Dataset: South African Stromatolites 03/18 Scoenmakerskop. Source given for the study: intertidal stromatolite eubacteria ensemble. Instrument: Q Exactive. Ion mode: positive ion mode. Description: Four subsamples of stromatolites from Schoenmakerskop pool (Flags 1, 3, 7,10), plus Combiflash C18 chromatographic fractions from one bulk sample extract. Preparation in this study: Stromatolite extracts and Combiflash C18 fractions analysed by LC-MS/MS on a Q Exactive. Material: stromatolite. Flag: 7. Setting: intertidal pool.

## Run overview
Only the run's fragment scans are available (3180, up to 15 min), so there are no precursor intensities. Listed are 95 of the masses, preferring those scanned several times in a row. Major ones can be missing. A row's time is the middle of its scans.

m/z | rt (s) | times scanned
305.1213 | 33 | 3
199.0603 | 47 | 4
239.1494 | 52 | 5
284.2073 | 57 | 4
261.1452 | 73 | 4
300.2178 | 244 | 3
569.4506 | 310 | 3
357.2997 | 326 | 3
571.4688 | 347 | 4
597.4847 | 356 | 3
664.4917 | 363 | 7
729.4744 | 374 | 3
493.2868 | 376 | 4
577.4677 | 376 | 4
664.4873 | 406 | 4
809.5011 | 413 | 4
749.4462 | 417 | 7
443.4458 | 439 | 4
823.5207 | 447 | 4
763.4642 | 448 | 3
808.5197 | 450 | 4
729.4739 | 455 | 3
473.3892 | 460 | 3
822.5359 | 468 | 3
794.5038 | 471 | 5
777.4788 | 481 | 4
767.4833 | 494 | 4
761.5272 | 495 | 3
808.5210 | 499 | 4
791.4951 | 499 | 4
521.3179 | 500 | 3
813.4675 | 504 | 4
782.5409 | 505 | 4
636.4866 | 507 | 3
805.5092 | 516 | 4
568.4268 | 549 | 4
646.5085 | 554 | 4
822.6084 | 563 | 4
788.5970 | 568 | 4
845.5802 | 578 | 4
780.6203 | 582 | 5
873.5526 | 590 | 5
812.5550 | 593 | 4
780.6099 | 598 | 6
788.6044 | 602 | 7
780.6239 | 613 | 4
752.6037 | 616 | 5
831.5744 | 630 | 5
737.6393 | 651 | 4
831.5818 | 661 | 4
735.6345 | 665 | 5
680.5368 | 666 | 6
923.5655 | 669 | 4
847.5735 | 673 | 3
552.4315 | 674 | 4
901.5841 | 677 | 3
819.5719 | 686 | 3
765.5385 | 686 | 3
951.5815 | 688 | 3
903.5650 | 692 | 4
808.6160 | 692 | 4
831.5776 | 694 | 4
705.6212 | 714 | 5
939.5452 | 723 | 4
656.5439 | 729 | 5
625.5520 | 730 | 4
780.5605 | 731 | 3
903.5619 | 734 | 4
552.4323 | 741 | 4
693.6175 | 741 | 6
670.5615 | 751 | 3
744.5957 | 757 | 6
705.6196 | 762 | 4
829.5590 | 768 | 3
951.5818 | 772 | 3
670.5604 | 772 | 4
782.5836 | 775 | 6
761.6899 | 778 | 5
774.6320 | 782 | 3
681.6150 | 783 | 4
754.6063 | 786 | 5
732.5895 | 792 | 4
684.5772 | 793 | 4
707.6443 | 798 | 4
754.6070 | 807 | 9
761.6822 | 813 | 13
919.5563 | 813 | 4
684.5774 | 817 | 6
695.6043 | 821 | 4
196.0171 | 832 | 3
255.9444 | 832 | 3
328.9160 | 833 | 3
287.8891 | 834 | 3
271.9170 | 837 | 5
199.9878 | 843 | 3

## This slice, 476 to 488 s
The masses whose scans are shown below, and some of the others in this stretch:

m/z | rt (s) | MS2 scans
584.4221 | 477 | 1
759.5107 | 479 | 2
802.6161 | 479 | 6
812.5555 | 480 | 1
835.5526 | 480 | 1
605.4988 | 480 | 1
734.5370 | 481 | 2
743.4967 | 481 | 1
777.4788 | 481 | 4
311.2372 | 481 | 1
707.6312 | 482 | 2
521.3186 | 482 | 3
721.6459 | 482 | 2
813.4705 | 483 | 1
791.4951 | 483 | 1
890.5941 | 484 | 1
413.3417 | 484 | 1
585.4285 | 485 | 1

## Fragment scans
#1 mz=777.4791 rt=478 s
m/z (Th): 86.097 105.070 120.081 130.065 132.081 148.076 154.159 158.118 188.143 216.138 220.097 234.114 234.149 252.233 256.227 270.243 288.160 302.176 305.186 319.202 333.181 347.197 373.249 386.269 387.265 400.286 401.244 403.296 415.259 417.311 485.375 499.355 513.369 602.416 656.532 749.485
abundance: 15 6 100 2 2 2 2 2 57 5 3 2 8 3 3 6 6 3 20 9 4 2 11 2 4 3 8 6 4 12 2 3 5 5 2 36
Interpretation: Likely formula C44H64N4O8 ([M+H]+, ion C44H65N4O8+). A better scan would help confirm this. (p = 0.73).
Peaks: 86.097 = C5H12N+ | 105.070 = C8H9+ | 120.081 = C8H10N+ | 188.143 = C13H18N+ | 216.138 = C14H18NO+ | 234.149 = C14H20NO2+ | 270.243 = C16H32NO2+ | 288.160 = C17H22NO3+ | 305.186 = C17H25N2O3+ | 319.202 = C18H27N2O3+ | 333.181 = C18H25N2O4+ | 373.249 = C22H33N2O3+ | 387.265 = C23H35N2O3+ | 401.244 = C23H33N2O4+ | 403.296 = C24H39N2O3+ | 415.259 = C24H35N2O4+ | 417.311 = C25H41N2O3+ | 513.369 = C31H49N2O4+ | 602.416 = C34H56N3O6+ (C10H9NO2 lost) | 749.485 = C43H65N4O7+ (CO lost)

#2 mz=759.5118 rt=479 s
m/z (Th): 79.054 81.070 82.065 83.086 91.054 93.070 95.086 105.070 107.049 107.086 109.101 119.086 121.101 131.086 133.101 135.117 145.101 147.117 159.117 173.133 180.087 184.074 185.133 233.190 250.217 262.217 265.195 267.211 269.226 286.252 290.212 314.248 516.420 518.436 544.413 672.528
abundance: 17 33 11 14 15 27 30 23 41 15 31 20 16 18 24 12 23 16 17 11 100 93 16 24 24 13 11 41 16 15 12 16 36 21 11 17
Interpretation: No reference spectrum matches. Formula: undetermined. Small ions: 173.133 C13H17+, 159.117 C12H15+, 147.117 C11H15+, 145.101 C11H13+, 135.117 C10H15+, 133.101 C10H13+, 131.086 C10H11+, 121.101 C9H13+, 119.086 C9H11+, 109.101 C8H13+, 107.086 C8H11+, 107.049 C7H7O+, 105.070 C8H9+, 95.086 C7H11+, 93.070 C7H9+, 91.054 C7H7+, 83.086 C6H11+, 82.065 C5H8N+, 81.070 C6H9+, 79.054 C6H7+.

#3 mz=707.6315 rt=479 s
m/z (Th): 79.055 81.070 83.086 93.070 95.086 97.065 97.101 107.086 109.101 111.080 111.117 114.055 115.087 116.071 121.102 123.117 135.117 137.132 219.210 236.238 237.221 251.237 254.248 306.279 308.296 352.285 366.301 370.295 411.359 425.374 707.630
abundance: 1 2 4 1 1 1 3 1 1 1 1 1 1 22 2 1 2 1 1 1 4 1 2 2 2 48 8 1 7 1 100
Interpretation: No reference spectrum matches. Tentative formulas, best first: C43H83N2O5+, score 0.35. Small ions: 116.071 C5H10NO2+, 97.101 C7H13+, 83.086 C6H11+.

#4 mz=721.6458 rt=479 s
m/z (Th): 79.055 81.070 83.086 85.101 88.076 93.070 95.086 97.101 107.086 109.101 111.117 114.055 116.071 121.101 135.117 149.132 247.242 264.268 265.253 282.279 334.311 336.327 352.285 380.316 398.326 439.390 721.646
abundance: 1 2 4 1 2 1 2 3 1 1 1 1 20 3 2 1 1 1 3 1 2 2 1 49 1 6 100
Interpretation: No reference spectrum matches. Tentative formulas, best first: C44H85N2O5+, score 0.40. Small ions: 121.101 C9H13+, 116.071 C5H10NO2+, 97.101 C7H13+, 83.086 C6H11+.

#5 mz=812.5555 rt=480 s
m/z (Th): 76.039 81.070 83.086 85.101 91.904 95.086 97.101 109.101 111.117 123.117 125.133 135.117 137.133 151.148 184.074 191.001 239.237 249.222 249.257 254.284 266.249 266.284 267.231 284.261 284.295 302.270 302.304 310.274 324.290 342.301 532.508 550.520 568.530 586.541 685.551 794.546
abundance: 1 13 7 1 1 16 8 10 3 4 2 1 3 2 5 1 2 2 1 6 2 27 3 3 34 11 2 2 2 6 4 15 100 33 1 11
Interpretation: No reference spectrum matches. Formula: undetermined. Mass differences fit H2O to 794.546. Small ions: 109.101 C8H13+, 97.101 C7H13+, 95.086 C7H11+, 83.086 C6H11+, 81.070 C6H9+.

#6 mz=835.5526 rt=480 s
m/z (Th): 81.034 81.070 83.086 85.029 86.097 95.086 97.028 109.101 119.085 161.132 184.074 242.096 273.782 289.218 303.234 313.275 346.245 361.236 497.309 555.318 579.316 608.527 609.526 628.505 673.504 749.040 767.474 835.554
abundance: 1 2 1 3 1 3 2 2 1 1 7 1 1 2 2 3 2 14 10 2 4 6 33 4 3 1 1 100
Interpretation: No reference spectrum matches. Formula: undetermined. Small ions: 109.101 C8H13+, 97.028 C5H5O2+, 95.086 C7H11+, 85.029 C4H5O2+, 81.070 C6H9+.

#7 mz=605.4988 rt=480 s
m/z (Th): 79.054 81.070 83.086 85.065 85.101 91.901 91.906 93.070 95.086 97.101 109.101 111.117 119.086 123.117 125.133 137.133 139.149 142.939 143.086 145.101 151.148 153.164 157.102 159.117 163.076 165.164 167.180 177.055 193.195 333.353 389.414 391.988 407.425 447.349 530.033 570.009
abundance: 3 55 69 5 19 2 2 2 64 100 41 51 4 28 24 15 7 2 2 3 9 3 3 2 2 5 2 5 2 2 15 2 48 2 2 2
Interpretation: [M+H]+ of C34H68O8; a weak lead is CC(O)CCCCCCCCCCCCCCCCCCCCCCCC(O)CCOC1OC(CO)C(O)C(O)C1O or something close to it. (p = 0.55).
Peaks: 81.070 = C6H9+ | 83.086 = C6H11+ | 85.065 = C5H9O+ | 85.101 = C6H13+ | 95.086 = C7H11+ | 97.101 = C7H13+ | 109.101 = C8H13+ | 111.117 = C8H15+ | 123.117 = C9H15+ | 125.133 = C9H17+ | 137.133 = C10H17+ | 139.149 = C10H19+ | 151.148 = C11H19+ | 165.164 = C12H21+ | 177.055 = C10H9O3+ | 407.425 = C28H55O+ (C6H14O7 lost)

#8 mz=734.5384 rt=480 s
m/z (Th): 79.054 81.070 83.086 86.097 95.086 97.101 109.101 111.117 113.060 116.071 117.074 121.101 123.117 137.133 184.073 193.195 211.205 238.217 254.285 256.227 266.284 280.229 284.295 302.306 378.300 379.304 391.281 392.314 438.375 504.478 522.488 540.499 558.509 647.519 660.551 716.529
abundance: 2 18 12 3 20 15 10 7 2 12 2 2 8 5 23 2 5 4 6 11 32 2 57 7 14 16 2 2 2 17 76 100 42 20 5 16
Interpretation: Likely formula C39H75NO11 ([M+H]+, ion C39H76NO11+). (p = 0.95).
Peaks: 81.070 = C6H9+ | 83.086 = C6H11+ | 95.086 = C7H11+ | 97.101 = C7H13+ | 109.101 = C8H13+ | 111.117 = C8H15+ | 116.071 = C5H10NO2+ | 123.117 = C9H15+ | 137.133 = C10H17+ | 211.205 = C14H27O+ | 238.217 = C15H28NO+ | 254.285 = C17H36N+ | 256.227 = C15H30NO2+ | 266.284 = C18H36N+ | 284.295 = C18H38NO+ | 302.306 = C18H40NO2+ | 378.300 = C23H40NO3+ | 379.304 = C20H43O6+ | 504.478 = C33H62NO2+ | 522.488 = C33H64NO3+ | 540.499 = C33H66NO4+ (C6H10O7 lost) | 558.509 = C33H68NO5+ (C6H8O6 lost) | 716.529 = C39H74NO10+ (H2O lost)

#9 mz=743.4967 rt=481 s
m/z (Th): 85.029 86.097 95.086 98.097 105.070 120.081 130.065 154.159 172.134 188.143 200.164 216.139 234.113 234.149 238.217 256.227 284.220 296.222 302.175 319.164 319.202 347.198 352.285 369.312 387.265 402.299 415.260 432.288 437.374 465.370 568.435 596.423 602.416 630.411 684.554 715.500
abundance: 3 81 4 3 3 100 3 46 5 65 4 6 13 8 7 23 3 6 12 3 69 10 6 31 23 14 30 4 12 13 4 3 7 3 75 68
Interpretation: Likely formula C41H66N4O8 ([M+H]+, ion C41H67N4O8+). (p = 0.95). Class: Peptidomimetics.
Peaks: 86.097 = C5H12N+ | 120.081 = C8H10N+ | 154.159 = C10H20N+ | 172.134 = C9H18NO2+ | 188.143 = C13H18N+ | 200.164 = C11H22NO2+ | 216.139 = C14H18NO+ | 234.113 = C13H16NO3+ | 234.149 = C14H20NO2+ | 238.217 = C15H28NO+ | 256.227 = C15H30NO2+ | 296.222 = C17H30NO3+ | 302.175 = C18H24NO3+ | 319.202 = C18H27N2O3+ | 347.198 = C19H27N2O4+ | 352.285 = C21H38NO3+ | 369.312 = C21H41N2O3+ | 387.265 = C23H35N2O3+ | 415.260 = C24H35N2O4+ | 437.374 = C26H49N2O3+ | 465.370 = C27H49N2O4+ | 602.416 = C34H56N3O6+ (C7H11NO2 lost) | 715.500 = C40H67N4O7+ (CO lost)

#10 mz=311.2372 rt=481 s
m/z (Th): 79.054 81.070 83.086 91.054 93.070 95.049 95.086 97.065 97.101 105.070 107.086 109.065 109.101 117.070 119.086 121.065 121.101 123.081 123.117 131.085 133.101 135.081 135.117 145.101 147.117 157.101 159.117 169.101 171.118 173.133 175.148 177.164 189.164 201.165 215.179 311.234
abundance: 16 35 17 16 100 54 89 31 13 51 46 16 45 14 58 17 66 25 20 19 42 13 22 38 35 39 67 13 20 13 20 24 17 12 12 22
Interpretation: Ion formula C22H31O+; adduct and structure open. (p = 0.99).
Peaks: 79.054 = C6H7+ | 81.070 = C6H9+ | 83.086 = C6H11+ | 91.054 = C7H7+ | 93.070 = C7H9+ | 95.049 = C6H7O+ | 95.086 = C7H11+ | 97.065 = C6H9O+ | 97.101 = C7H13+ | 105.070 = C8H9+ | 107.086 = C8H11+ | 109.065 = C7H9O+ | 109.101 = C8H13+ | 117.070 = C9H9+ (C13H22O lost) | 119.086 = C9H11+ (C13H20O lost) | 121.065 = C8H9O+ (C14H22 lost) | 121.101 = C9H13+ (C13H18O lost) | 123.081 = C8H11O+ (C14H20 lost) | 123.117 = C9H15+ (C13H16O lost) | 131.085 = C10H11+ (C12H20O lost) | 133.101 = C10H13+ (C12H18O lost) | 135.081 = C9H11O+ (C13H20 lost) | 135.117 = C10H15+ (C12H16O lost) | 145.101 = C11H13+ (C11H18O lost) | 147.117 = C11H15+ (C11H16O lost) | 157.101 = C12H13+ (C10H18O lost) | 159.117 = C12H15+ (C10H16O lost) | 169.101 = C13H13+ (C9H18O lost) | 171.118 = C13H15+ (C9H16O lost) | 173.133 = C13H17+ (C9H14O lost) | 175.148 = C13H19+ (C9H12O lost) | 177.164 = C13H21+ (C9H10O lost) | 189.164 = C14H21+ (C8H10O lost) | 201.165 = C15H21+ (C7H10O lost) | 215.179 = C16H23+ (C6H8O lost) | 311.234 = C22H31O+ (precursor)

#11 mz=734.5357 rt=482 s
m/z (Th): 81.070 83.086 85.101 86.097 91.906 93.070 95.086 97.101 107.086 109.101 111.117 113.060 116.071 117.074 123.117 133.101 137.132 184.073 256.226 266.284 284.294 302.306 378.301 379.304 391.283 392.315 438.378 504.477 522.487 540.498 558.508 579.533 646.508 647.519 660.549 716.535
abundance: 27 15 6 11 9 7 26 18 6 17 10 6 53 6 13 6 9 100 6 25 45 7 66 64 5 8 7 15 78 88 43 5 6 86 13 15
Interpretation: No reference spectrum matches. Formula: undetermined. Small ions: 137.132 C10H17+, 133.101 C10H13+, 123.117 C9H15+, 116.071 C5H10NO2+, 113.060 C6H9O2+, 111.117 C8H15+, 109.101 C8H13+, 107.086 C8H11+, 97.101 C7H13+, 95.086 C7H11+, 93.070 C7H9+, 86.097 C5H12N+, 85.101 C6H13+, 83.086 C6H11+, 81.070 C6H9+.

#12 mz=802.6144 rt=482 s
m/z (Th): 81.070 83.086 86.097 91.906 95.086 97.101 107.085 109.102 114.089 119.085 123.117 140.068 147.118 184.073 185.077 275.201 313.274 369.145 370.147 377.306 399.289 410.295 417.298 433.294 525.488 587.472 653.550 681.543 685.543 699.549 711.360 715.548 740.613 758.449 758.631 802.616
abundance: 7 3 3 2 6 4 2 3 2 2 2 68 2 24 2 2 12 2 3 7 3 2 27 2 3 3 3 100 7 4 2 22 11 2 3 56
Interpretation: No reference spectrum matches. Formula: undetermined. Small ions: 95.086 C7H11+, 81.070 C6H9+.

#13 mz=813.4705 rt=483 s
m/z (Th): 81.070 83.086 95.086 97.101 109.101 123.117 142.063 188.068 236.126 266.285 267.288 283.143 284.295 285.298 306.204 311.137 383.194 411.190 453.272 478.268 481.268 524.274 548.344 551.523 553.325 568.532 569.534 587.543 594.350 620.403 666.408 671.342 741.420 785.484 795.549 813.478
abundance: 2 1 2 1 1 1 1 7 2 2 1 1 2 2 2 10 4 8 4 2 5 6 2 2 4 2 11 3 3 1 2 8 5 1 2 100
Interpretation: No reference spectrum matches. Formula: undetermined. Small ions: 123.117 C9H15+, 109.101 C8H13+, 97.101 C7H13+, 95.086 C7H11+, 83.086 C6H11+, 81.070 C6H9+.

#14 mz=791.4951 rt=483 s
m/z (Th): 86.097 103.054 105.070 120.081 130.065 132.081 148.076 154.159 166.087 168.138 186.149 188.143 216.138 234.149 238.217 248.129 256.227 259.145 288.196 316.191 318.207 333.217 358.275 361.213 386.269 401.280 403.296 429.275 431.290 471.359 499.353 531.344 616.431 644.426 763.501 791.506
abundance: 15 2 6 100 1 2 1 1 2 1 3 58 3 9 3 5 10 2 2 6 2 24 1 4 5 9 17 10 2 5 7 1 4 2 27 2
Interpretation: Likely formula C45H66N4O8 ([M+H]+, ion C45H67N4O8+). (p = 0.70).
Peaks: 86.097 = C5H12N+ | 105.070 = C8H9+ | 120.081 = C8H10N+ | 188.143 = C13H18N+ | 234.149 = C14H20NO2+ | 248.129 = C14H18NO3+ | 256.227 = C15H30NO2+ | 316.191 = C19H26NO3+ | 333.217 = C19H29N2O3+ | 361.213 = C20H29N2O4+ | 386.269 = C24H36NO3+ | 401.280 = C24H37N2O3+ | 403.296 = C24H39N2O3+ | 429.275 = C25H37N2O4+ | 471.359 = C29H47N2O3+ | 499.353 = C30H47N2O4+ | 763.501 = C44H67N4O7+ (CO lost)

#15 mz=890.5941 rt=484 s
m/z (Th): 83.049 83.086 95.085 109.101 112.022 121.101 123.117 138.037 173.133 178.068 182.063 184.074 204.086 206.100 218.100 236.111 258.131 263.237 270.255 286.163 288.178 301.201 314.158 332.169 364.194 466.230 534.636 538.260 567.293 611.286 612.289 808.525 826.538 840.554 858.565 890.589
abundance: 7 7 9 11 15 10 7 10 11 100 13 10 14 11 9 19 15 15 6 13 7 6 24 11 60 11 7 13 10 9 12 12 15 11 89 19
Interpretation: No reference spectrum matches. Formula: undetermined. Mass differences fit CH4O to 858.565. Small ions: 173.133 C13H17+, 123.117 C9H15+, 121.101 C9H13+, 109.101 C8H13+, 95.085 C7H11+, 83.086 C6H11+, 83.049 C5H7O+.

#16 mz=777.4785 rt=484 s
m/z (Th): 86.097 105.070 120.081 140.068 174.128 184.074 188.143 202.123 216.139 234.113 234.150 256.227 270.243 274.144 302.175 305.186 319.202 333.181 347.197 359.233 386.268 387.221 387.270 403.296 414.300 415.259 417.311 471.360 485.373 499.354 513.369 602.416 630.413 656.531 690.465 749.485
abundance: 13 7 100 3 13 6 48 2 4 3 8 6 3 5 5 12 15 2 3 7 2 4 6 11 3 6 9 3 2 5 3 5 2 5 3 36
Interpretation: Tentative composition C44H65N4O8+. (p = 0.60).
Peaks: 86.097 = C5H12N+ | 105.070 = C8H9+ | 120.081 = C8H10N+ | 174.128 = C12H16N+ | 188.143 = C13H18N+ | 234.150 = C14H20NO2+ | 256.227 = C15H30NO2+ | 274.144 = C16H20NO3+ | 302.175 = C18H24NO3+ | 305.186 = C17H25N2O3+ | 319.202 = C18H27N2O3+ | 359.233 = C21H31N2O3+ | 387.270 = C28H35O+ | 403.296 = C24H39N2O3+ | 415.259 = C24H35N2O4+ | 417.311 = C25H41N2O3+ | 499.354 = C30H47N2O4+ | 602.416 = C34H56N3O6+ (C10H9NO2 lost) | 749.485 = C43H65N4O7+ (CO lost)

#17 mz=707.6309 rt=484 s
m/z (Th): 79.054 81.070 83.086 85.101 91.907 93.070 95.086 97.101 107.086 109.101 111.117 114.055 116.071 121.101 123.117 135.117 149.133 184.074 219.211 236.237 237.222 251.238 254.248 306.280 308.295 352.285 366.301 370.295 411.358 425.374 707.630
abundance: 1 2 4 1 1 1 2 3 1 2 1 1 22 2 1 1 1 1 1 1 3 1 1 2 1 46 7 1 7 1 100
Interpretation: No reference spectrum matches. Tentative formulas, best first: C43H83N2O5+, score 0.46. Small ions: 116.071 C5H10NO2+, 97.101 C7H13+, 83.086 C6H11+.

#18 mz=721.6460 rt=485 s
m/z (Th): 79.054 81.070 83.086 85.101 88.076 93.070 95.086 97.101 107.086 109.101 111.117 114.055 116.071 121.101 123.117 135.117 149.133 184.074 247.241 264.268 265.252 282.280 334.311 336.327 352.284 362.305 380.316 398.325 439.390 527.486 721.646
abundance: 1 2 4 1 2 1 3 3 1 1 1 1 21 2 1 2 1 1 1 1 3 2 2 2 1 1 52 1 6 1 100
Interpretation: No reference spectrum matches. Tentative formulas, best first: C44H85N2O5+, score 0.40. Small ions: 116.071 C5H10NO2+, 97.101 C7H13+, 83.086 C6H11+.

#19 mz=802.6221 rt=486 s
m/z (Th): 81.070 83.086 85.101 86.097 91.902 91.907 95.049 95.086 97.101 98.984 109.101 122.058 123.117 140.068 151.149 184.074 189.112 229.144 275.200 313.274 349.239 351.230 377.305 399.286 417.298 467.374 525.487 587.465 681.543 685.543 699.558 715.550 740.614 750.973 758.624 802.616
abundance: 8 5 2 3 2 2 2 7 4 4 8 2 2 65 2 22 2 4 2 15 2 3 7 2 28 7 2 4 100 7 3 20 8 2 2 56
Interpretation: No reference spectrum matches. Formula: undetermined. Small ions: 109.101 C8H13+, 95.086 C7H11+, 81.070 C6H9+.

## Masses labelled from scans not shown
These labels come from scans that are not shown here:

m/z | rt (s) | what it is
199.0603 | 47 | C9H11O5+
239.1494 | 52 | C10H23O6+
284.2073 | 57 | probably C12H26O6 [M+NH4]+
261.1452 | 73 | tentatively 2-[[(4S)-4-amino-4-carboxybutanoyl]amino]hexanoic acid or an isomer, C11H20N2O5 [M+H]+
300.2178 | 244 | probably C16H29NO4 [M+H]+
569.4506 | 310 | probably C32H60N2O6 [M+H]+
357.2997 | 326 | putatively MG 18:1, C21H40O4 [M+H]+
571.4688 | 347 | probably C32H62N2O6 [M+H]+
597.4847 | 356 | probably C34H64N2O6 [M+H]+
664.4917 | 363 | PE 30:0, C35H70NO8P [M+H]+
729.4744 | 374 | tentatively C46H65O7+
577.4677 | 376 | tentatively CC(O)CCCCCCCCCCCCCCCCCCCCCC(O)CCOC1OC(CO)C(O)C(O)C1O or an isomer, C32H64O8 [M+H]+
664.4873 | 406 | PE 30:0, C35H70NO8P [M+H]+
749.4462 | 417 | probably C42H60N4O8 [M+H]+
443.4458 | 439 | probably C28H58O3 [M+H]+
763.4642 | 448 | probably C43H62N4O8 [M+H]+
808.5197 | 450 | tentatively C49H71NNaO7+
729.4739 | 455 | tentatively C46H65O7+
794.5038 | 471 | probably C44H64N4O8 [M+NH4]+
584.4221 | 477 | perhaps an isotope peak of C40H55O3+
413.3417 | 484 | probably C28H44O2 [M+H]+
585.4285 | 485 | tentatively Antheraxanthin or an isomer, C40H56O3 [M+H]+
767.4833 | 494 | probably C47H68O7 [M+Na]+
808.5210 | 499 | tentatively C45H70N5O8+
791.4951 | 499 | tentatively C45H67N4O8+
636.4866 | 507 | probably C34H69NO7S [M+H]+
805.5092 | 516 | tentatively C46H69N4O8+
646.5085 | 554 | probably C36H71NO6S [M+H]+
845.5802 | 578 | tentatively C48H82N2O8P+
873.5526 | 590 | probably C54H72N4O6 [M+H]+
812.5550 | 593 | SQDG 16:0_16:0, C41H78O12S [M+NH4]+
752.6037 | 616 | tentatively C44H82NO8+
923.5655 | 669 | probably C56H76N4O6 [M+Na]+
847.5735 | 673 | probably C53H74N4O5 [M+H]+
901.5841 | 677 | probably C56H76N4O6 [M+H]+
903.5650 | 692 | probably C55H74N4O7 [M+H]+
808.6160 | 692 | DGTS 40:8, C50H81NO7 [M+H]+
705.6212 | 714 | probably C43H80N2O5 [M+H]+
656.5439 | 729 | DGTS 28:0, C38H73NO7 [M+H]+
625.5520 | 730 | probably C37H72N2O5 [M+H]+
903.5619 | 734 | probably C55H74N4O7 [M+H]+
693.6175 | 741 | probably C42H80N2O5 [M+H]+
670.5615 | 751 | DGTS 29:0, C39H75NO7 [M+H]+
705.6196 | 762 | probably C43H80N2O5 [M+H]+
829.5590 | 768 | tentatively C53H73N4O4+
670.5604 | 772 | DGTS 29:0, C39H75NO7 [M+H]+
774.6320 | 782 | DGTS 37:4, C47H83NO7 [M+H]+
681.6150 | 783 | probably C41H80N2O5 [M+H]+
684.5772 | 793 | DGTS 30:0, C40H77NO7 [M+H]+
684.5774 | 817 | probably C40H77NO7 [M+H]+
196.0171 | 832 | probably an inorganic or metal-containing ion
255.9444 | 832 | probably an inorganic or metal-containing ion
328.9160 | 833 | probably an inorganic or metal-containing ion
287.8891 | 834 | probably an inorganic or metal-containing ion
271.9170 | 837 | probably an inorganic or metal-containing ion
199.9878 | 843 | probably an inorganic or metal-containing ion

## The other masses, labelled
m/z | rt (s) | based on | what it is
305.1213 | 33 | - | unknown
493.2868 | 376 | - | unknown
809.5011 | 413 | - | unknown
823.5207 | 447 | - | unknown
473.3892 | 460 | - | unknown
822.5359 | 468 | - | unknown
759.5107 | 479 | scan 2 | unknown
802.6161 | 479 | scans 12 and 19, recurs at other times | unknown (perhaps background, or a peak's tail)
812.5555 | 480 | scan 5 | unknown
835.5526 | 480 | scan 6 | unknown
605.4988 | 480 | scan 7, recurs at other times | tentatively CC(O)CCCCCCCCCCCCCCCCCCCCCCCC(O)CCOC1OC(CO)C(O)C(O)C1O or an isomer, C34H68O8 [M+H]+ (perhaps background, or a peak's tail)
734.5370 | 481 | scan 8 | probably C39H75NO11 [M+H]+
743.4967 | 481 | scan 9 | probably C41H66N4O8 [M+H]+
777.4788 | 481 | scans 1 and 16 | probably C44H64N4O8 [M+H]+
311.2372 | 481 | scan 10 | C22H31O+
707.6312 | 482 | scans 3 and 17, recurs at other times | unknown (perhaps background, or a peak's tail)
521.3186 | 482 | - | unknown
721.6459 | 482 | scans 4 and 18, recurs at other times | unknown (perhaps background, or a peak's tail)
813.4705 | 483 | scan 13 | unknown
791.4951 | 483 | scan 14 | probably C45H66N4O8 [M+H]+
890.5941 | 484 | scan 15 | unknown
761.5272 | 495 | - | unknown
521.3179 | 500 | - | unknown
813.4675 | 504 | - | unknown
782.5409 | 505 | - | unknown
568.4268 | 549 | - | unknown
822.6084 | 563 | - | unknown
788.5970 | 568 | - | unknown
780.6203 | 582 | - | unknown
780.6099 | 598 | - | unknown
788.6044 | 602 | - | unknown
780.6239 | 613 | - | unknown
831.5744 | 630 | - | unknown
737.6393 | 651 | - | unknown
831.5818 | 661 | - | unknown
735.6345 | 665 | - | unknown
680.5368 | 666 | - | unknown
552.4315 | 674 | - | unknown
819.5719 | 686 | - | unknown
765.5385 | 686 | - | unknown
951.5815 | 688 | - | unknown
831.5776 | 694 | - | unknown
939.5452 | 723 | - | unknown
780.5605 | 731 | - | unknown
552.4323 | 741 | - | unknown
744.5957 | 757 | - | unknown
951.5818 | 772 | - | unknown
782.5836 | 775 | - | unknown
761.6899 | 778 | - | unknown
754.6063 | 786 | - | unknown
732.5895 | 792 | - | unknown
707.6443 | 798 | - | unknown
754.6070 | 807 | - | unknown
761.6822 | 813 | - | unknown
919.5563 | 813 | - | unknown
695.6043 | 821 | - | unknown